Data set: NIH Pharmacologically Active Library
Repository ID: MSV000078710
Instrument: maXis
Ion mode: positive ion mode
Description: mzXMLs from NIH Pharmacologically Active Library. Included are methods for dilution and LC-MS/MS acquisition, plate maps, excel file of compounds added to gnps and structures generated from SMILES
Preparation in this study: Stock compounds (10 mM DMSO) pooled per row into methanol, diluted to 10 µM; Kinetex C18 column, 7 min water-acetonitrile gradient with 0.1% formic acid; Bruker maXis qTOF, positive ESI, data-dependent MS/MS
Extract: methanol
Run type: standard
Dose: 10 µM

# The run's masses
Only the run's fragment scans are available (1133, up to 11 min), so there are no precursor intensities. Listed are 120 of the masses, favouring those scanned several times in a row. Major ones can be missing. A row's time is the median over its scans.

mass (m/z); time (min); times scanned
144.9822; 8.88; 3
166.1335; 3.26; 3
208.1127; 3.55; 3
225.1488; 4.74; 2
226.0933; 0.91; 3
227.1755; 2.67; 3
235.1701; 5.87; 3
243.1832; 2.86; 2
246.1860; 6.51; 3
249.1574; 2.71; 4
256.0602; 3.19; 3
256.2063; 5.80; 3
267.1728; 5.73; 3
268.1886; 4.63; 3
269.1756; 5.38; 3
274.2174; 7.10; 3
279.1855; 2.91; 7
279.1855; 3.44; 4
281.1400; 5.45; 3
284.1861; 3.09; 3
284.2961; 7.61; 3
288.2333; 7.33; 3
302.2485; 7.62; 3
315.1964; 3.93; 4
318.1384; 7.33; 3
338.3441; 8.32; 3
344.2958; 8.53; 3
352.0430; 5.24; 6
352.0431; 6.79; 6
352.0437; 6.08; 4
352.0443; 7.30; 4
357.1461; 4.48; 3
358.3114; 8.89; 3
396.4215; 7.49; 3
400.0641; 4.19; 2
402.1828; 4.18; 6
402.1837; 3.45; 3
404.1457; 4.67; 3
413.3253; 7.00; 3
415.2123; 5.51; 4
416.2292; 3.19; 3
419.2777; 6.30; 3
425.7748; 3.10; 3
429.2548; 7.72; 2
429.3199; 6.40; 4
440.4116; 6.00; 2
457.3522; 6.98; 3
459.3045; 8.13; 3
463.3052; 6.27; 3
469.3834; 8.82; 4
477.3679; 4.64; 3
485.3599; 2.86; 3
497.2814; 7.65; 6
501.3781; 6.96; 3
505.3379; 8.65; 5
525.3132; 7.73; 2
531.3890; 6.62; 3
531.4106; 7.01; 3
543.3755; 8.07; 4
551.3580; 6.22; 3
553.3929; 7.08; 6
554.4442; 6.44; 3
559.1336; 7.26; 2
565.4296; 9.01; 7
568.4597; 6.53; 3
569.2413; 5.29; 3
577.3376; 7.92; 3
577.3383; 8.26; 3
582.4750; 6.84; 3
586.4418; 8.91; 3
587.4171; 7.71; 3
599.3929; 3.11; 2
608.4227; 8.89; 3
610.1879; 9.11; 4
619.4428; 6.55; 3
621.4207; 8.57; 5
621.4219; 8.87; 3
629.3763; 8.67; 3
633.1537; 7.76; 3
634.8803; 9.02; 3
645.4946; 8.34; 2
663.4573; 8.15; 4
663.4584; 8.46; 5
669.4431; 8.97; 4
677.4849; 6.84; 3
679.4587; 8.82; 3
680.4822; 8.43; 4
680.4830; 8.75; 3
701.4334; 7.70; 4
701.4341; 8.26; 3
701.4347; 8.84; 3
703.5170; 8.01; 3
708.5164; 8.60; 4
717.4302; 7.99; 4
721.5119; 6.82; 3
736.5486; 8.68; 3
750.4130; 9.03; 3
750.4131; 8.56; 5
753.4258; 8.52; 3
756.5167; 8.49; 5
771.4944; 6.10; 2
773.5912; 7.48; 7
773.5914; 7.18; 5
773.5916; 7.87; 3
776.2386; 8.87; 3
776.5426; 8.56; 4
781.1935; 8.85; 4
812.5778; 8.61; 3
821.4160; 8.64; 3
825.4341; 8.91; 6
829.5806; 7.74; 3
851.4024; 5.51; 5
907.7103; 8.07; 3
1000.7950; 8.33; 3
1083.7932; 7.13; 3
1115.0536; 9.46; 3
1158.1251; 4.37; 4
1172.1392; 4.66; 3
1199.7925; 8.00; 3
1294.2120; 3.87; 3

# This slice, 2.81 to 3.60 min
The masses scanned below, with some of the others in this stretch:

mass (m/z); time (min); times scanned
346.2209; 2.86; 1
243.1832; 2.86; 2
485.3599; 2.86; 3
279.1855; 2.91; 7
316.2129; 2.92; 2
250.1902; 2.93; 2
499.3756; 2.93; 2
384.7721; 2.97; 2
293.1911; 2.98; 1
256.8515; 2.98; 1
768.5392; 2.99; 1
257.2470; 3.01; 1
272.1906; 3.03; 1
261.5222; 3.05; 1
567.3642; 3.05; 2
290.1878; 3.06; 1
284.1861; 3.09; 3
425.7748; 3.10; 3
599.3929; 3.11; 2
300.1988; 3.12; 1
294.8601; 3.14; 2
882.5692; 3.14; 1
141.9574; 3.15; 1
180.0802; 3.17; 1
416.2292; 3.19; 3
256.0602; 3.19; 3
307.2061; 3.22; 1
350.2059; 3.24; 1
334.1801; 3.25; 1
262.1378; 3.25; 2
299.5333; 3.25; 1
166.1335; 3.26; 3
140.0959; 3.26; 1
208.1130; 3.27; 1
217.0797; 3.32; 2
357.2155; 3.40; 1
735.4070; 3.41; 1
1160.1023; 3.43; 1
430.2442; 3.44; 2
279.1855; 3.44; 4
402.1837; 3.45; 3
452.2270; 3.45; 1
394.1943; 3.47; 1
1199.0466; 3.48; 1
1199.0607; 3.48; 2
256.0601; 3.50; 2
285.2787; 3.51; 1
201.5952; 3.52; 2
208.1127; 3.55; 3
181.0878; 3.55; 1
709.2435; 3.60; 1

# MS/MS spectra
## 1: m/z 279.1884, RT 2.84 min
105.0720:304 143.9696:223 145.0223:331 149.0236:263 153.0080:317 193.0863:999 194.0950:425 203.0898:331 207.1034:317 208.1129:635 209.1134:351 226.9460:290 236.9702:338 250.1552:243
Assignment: [M+H]+ of C19H22N2; best candidate, uncertain: triprolidine, Cc1ccc(C(=CCN2CCCC2)c2ccccn2)cc1. Some main peaks are unassigned, so the spectrum may be mixed.

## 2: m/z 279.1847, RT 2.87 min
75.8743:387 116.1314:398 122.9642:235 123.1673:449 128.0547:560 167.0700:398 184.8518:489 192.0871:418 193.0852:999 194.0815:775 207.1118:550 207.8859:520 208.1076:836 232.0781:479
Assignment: Tentative composition C19H23N2+. Some main peaks are unassigned, so the spectrum may be mixed.

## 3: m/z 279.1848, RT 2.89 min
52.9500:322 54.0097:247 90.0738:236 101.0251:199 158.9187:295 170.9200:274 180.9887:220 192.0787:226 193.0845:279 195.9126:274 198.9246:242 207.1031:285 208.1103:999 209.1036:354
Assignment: [M+H]+ of C19H22N2; best candidate, uncertain: triprolidine, Cc1ccc(C(=CCN2CCCC2)c2ccccn2)cc1. Some main peaks are unassigned, so the spectrum may be mixed.

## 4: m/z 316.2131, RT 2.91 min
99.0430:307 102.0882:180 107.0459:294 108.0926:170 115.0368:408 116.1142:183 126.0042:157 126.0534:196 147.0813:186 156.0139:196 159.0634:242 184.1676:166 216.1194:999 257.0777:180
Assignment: Ion C16H30NO5+, likely [M+H]+ of C16H29NO5; structure open. Some main peaks are unassigned, so the spectrum may be mixed.

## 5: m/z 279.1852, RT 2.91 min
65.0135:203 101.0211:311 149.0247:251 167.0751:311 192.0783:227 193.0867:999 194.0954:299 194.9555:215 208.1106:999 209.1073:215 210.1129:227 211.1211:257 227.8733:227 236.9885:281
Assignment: [M+H]+ of C19H22N2; best candidate, uncertain: triprolidine, Cc1ccc(C(=CCN2CCCC2)c2ccccn2)cc1.
Fragment ions:
211.1211: C14H15N2+
209.1073: C14H13N2+
208.1106: C15H14N+
194.0954: C14H12N+
192.0783: C14H10N+
65.0135: C3HN2+
Structure candidates for C19H22N2 [M+H]+, most likely first:
61% triprolidine, Cc1ccc(C(=CCN2CCCC2)c2ccccn2)cc1
39% other

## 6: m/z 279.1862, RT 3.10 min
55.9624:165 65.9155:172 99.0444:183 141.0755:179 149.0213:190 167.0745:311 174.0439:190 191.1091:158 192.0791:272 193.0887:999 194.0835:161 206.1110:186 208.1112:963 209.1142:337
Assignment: [M+H]+ of C19H22N2; best candidate, uncertain: triprolidine, Cc1ccc(C(=CCN2CCCC2)c2ccccn2)cc1. Some main peaks are unassigned, so the spectrum may be mixed.

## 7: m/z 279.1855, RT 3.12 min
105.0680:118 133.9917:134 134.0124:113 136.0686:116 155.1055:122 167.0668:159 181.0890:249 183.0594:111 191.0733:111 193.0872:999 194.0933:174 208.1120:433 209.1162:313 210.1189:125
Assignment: [M+H]+ of C19H22N2; best candidate, uncertain: triprolidine, Cc1ccc(C(=CCN2CCCC2)c2ccccn2)cc1.
Fragment ions:
208.1120: C15H14N+
105.0680: C8H9+
Structure candidates for C19H22N2 [M+H]+, most likely first:
61% triprolidine, Cc1ccc(C(=CCN2CCCC2)c2ccccn2)cc1
39% other

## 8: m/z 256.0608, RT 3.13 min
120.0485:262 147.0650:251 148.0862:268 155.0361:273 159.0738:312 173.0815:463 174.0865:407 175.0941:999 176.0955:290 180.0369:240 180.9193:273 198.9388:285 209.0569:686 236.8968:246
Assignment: Composition C9H11ClN5O2+; not identified further. Some main peaks are unassigned, so the spectrum may be mixed.

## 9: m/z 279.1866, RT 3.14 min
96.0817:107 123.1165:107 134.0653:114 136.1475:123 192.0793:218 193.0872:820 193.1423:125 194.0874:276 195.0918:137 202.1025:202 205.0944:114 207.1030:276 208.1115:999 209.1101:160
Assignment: [M+H]+ of C19H22N2; best candidate, uncertain: triprolidine, Cc1ccc(C(=CCN2CCCC2)c2ccccn2)cc1.
Fragment ions:
208.1115: C15H14N+
192.0793: C14H10N+
123.1165: C9H15+
96.0817: C6H10N+
Structure candidates for C19H22N2 [M+H]+, most likely first:
61% triprolidine, Cc1ccc(C(=CCN2CCCC2)c2ccccn2)cc1
39% other

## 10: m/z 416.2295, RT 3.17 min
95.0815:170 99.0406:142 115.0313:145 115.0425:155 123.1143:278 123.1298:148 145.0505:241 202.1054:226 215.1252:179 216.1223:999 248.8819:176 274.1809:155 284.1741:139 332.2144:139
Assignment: Ion C20H34NO8+, likely [M+H]+ of C20H33NO8; structure open. This scan alone may not settle the call.
Fragment ions:
274.1809: C17H24NO2+
216.1223: C10H18NO4+
215.1252: C11H19O4+
202.1054: C9H16NO4+
145.0505: C6H9O4+
Structure candidates for C20H33NO8 [M+H]+, most likely first:
16% COC(=O)CCC(=O)OCCN1C(C)(C)CC(OC(=O)CCC(=O)O)CC1(C)C (in silico)
84% other

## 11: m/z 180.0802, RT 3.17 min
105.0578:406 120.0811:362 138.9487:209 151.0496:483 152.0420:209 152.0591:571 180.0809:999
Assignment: Tentative composition C13H10N+.

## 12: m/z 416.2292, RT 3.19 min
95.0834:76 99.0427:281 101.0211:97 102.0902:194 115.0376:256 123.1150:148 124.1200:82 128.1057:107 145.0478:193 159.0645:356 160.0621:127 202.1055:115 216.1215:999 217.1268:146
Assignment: Ion C20H34NO8+, likely [M+H]+ of C20H33NO8; structure open.
Fragment ions:
216.1215: C10H18NO4+
202.1055: C9H16NO4+
159.0645: C7H11O4+
145.0478: C6H9O4+
128.1057: C7H14NO+
123.1150: C9H15+
115.0376: C5H7O3+
102.0902: C5H12NO+
101.0211: C4H5O3+
99.0427: C5H7O2+
95.0834: C7H11+
Structure candidates for C20H33NO8 [M+H]+, most likely first:
17% COC(=O)CCC(=O)OCCN1C(C)(C)CC(OC(=O)CCC(=O)O)CC1(C)C (in silico)
83% other

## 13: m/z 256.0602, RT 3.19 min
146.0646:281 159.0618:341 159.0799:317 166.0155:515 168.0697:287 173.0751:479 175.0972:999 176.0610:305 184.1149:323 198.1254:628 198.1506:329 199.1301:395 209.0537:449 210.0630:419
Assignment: [M+H]+ of C9H10ClN5O2; best candidate, uncertain: Imidacloprid, O=[N+]([O-])N=C1NCCN1Cc1ccc(Cl)nc1. Some main peaks are unassigned, so the spectrum may be mixed.

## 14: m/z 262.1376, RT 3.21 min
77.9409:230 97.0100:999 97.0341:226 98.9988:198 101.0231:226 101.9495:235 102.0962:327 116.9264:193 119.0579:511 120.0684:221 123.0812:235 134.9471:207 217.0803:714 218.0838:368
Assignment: [M+H]+ of C14H19N3S; best candidate, uncertain: Methapyrilene, CN(C)CCN(Cc1cccs1)c1ccccn1. Some main peaks are unassigned, so the spectrum may be mixed.

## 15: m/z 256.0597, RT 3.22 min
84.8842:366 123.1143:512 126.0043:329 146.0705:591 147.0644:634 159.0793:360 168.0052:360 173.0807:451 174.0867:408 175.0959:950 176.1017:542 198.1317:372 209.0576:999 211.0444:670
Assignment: Tentative composition C9H11ClN5O2+. Some main peaks are unassigned, so the spectrum may be mixed.

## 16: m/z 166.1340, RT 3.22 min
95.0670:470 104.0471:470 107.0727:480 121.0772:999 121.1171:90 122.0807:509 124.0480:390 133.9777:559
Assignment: Ion C9H16N3+, likely [M+H]+ of C9H15N3; structure open. Some main peaks are unassigned, so the spectrum may be mixed.

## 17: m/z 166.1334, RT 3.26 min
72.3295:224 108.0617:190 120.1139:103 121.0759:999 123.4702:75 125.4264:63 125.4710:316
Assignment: Ion C9H16N3+, likely [M+H]+ of C9H15N3; structure open.
Fragment ions:
121.0759: C7H9N2+

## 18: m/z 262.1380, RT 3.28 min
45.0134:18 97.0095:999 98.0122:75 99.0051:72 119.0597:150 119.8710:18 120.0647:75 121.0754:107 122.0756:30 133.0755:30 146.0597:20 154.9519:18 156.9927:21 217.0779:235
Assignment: [M+H]+ of C14H19N3S, probably Methapyrilene, CN(C)CCN(Cc1cccs1)c1ccccn1. Likely class: Organonitrogen compounds.
Fragment ions:
217.0779: C12H13N2S+
121.0754: C7H9N2+
119.0597: C7H7N2+
97.0095: C5H5S+ (*Cc1cccs1)
Structure candidates for C14H19N3S [M+H]+, most likely first:
90% Methapyrilene, CN(C)CCN(Cc1cccs1)c1ccccn1
8% Thenyldiamine, CN(C)CCN(Cc1ccsc1)c1ccccn1
2% other

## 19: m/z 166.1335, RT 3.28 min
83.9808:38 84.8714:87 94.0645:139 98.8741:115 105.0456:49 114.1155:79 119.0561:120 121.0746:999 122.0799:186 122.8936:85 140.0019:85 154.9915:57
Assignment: Ion C9H16N3+, likely [M+H]+ of C9H15N3; structure open.
Fragment ions:
121.0746: C7H9N2+
94.0645: C6H8N+
Structure candidates for C9H15N3 [M+H]+, most likely first:
38% N',N'-dimethyl-N-pyridin-2-ylethane-1,2-diamine, CN(C)CCNc1ccccn1
3% Triampyzine, Cc1nc(C)c(N(C)C)nc1C
59% other

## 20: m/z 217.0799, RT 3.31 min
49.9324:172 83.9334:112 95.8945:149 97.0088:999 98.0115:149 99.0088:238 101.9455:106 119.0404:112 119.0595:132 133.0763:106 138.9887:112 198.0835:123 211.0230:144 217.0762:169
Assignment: Tentative composition C12H13N2S+. May be an in-source fragment.

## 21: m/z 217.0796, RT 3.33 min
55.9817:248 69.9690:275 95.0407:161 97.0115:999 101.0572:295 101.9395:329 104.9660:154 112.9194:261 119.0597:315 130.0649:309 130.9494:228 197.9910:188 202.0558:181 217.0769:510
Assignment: Tentative composition C12H13N2S+. May be an in-source fragment.

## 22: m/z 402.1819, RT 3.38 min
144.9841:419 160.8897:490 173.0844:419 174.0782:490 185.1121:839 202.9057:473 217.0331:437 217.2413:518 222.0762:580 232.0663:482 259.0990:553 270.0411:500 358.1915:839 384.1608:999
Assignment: Tentative composition C21H25FN3O4+.
Fragment ions:
358.1915: C20H25FN3O2+
222.0762: C11H12NO4+

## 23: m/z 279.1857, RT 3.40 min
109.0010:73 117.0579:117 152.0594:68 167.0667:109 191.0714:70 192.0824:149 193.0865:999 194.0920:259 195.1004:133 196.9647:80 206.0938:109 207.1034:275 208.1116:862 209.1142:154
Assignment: [M+H]+ of C19H22N2; a weak lead is triprolidine, Cc1ccc(C(=CCN2CCCC2)c2ccccn2)cc1 or something close to it.
Fragment ions:
208.1116: C15H14N+
206.0938: C15H12N+
192.0824: C14H10N+

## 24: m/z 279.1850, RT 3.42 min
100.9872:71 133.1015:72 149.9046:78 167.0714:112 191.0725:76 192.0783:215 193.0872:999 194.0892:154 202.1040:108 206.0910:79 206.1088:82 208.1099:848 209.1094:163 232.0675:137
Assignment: [M+H]+ of C19H22N2; best candidate, uncertain: triprolidine, Cc1ccc(C(=CCN2CCCC2)c2ccccn2)cc1.
Fragment ions:
208.1099: C15H14N+
192.0783: C14H10N+
133.1015: C10H13+
Structure candidates for C19H22N2 [M+H]+, most likely first:
61% triprolidine, Cc1ccc(C(=CCN2CCCC2)c2ccccn2)cc1
39% other

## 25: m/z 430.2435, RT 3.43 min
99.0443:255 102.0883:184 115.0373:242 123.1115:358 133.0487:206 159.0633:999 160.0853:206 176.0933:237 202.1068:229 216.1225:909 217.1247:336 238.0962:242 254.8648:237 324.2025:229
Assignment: Tentative composition C21H36NO8+.
Fragment ions:
324.2025: C14H30NO7+
216.1225: C10H18NO4+
202.1068: C9H16NO4+
159.0633: C7H11O4+
133.0487: C5H9O4+
115.0373: C5H7O3+
99.0443: C5H7O2+

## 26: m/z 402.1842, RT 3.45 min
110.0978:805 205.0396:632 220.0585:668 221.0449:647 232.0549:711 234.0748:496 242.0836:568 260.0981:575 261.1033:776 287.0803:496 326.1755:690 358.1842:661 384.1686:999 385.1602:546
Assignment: [M+H]+ of C21H24FN3O4; best candidate, uncertain: moxifloxacin, COc1c(N2CC3CCCNC3C2)c(F)cc2c(=O)c(C(=O)O)cn(C3CC3)c12. Likely class: Quinolines and derivatives.
Fragment ions:
384.1686: C21H23FN3O3+
287.0803: C15H12FN2O3+
261.1033: C14H14FN2O2+
242.0836: C11H13FNO4+
234.0748: C12H12NO4+
220.0585: C11H10NO4+
110.0978: C7H12N+
Structure candidates for C21H24FN3O4 [M+H]+, most likely first:
61% moxifloxacin, COc1c(N2CC3CCCNC3C2)c(F)cc2c(=O)c(C(=O)O)cn(C3CC3)c12
5% COc1cc2c(=O)c(C(=O)O)cn(C3CC3)c2c(F)c1N1CC2CCCNC2C1
34% other

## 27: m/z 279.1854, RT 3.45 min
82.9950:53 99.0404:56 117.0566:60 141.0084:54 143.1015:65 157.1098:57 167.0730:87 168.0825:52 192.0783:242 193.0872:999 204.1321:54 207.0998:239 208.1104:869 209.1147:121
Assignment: [M+H]+ of C19H22N2; best candidate, uncertain: triprolidine, Cc1ccc(C(=CCN2CCCC2)c2ccccn2)cc1.
Fragment ions:
208.1104: C15H14N+
192.0783: C14H10N+
Structure candidates for C19H22N2 [M+H]+, most likely first:
61% triprolidine, Cc1ccc(C(=CCN2CCCC2)c2ccccn2)cc1
39% other

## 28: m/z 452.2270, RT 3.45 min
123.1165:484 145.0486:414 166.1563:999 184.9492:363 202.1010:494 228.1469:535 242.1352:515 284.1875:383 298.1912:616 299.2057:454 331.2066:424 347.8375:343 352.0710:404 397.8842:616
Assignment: [M+Na]+ of C21H35NO8, probably COC(=O)CCC(=O)OCCN1C(C)(C)CC(OC(=O)CCC(=O)OC)CC1(C)C. Another ion of the same compound would help confirm this.
Fragment ions:
284.1875: C15H26NO4+ (*CN1C(C)(C)CC(OC(=O)CCC(=O)OC)CC1(C)C)
166.1563: C9H21NNa+
145.0486: C6H9O4+ (*COC(=O)CCC(=O)OC)
123.1165: C9H15+

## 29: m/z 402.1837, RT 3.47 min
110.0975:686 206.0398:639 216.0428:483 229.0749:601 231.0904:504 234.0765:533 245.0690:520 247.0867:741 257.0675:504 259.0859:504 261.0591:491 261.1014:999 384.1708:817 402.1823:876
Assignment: [M+H]+ of C21H24FN3O4, probably moxifloxacin, COc1c(N2CC3CCCNC3C2)c(F)cc2c(=O)c(C(=O)O)cn(C3CC3)c12. Likely class: Quinolines and derivatives.
Fragment ions:
402.1823: C21H25FN3O4+ (precursor)
384.1708: C21H23FN3O3+
261.1014: C14H14FN2O2+
259.0859: C14H12FN2O2+
247.0867: C13H12FN2O2+
245.0690: C13H10FN2O2+
234.0765: C12H12NO4+
231.0904: C13H12FN2O+
229.0749: C13H10FN2O+
110.0975: C7H12N+
Structure candidates for C21H24FN3O4 [M+H]+, most likely first:
77% moxifloxacin, COc1c(N2CC3CCCNC3C2)c(F)cc2c(=O)c(C(=O)O)cn(C3CC3)c12
9% COc1cc2c(=O)c(C(=O)O)cn(C3CC3)c2c(F)c1N1CC2CCCNC2C1
14% other

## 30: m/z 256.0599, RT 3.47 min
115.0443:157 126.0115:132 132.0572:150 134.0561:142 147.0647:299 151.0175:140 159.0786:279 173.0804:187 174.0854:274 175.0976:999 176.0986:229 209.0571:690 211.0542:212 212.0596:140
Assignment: [M+H]+ of C9H10ClN5O2; best candidate, uncertain: Imidacloprid, O=[N+]([O-])N=C1NCCN1Cc1ccc(Cl)nc1.
Fragment ions:
175.0976: C9H11N4+
173.0804: C9H9N4+
147.0647: C7H7N4+
132.0572: C6H11ClN+
126.0115: C6H5ClN+
Structure candidates for C9H10ClN5O2 [M+H]+, most likely first:
61% Imidacloprid, O=[N+]([O-])N=C1NCCN1Cc1ccc(Cl)nc1
4% N=C1N(Cc2ccc(Cl)nc2)CCN1[N+](=O)[O-]
35% other

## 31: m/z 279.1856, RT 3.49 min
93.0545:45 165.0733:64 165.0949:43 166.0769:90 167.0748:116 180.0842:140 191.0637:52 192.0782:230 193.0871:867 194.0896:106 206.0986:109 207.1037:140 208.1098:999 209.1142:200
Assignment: [M+H]+ of C19H22N2; a weak lead is triprolidine, Cc1ccc(C(=CCN2CCCC2)c2ccccn2)cc1 or something close to it.
Fragment ions:
208.1098: C15H14N+
192.0782: C14H10N+

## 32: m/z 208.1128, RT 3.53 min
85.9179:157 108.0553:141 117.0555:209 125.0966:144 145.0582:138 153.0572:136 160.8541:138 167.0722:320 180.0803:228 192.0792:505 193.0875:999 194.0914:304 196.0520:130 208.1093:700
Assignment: Tentative composition C15H14N+. May be an in-source fragment.
Fragment ions:
208.1093: C15H14N+ (precursor)
192.0792: C14H10N+
180.0803: C13H10N+

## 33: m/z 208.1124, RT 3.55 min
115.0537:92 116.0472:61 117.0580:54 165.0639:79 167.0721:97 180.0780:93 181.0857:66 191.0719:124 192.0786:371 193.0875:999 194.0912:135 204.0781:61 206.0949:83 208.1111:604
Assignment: Tentative composition C15H14N+. This scan alone may not settle the call.
Fragment ions:
208.1111: C15H14N+ (precursor)
192.0786: C14H10N+
115.0537: C9H7+

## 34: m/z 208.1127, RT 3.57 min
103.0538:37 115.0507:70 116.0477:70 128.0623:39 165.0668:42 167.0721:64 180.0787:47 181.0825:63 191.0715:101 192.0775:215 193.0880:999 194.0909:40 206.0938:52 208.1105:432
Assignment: Tentative composition C15H14N+. This scan alone may not settle the call.
Fragment ions:
208.1105: C15H14N+ (precursor)
180.0787: C13H10N+
116.0477: C8H6N+

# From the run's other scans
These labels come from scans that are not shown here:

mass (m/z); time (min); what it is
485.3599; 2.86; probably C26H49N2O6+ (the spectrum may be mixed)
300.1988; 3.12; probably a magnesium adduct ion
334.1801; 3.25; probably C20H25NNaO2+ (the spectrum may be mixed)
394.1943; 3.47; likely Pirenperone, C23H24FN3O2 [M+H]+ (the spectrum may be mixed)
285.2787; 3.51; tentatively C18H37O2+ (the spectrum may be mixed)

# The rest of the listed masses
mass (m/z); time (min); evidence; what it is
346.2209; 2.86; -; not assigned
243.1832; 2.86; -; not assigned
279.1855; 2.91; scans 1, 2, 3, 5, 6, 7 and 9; tentatively triprolidine, C19H22N2 [M+H]+ (the spectrum may be mixed)
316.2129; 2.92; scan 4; probably C16H29NO5 [M+H]+ (the spectrum may be mixed)
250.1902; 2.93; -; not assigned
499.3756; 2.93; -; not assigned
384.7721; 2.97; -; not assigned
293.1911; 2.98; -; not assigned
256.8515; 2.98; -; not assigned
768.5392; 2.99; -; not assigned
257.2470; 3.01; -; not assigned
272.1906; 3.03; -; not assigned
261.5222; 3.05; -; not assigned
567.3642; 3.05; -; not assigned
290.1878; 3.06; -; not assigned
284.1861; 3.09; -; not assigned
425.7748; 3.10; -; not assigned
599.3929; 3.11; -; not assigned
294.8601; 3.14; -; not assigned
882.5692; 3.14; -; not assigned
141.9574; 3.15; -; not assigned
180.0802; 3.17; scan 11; tentatively C13H10N+
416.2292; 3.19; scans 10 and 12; probably C20H33NO8 [M+H]+
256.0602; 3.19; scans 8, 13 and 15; tentatively Imidacloprid, C9H10ClN5O2 [M+H]+ (the spectrum may be mixed)
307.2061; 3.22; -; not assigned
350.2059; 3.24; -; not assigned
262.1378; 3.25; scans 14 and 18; likely Methapyrilene, C14H19N3S [M+H]+
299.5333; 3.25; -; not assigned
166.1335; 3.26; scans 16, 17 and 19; probably C9H15N3 [M+H]+ (the spectrum may be mixed)
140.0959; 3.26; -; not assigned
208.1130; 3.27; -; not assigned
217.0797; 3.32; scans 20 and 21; tentatively C12H13N2S+
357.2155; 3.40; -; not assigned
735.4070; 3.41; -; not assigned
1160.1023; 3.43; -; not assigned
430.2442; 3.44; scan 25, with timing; probably [M+H]+ of the molecule that gives 452.2270 (C21H35NO8), usually a lab contaminant
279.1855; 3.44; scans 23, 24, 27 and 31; tentatively triprolidine or an isomer, C19H22N2 [M+H]+
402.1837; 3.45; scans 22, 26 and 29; likely moxifloxacin, C21H24FN3O4 [M+H]+
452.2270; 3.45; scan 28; likely COC(=O)CCC(=O)OCCN1C(C)(C)CC(OC(=O)CCC(=O)OC)CC1(C)C, C21H35NO8 [M+Na]+, usually a lab contaminant
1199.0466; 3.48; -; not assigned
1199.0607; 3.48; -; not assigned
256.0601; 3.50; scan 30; tentatively Imidacloprid, C9H10ClN5O2 [M+H]+
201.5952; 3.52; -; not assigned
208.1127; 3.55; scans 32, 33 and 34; tentatively C15H14N+
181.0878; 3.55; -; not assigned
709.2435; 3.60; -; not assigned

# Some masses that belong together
- At 3.45 min, 2 masses probably come from one molecule, likely COC(=O)CCC(=O)OCCN1C(C)(C)CC(OC(=O)CCC(=O)OC)CC1(C)C (C21H35NO8), usually a lab contaminant: 452.2270 [M+Na]+ and 430.2442 [M+H]+.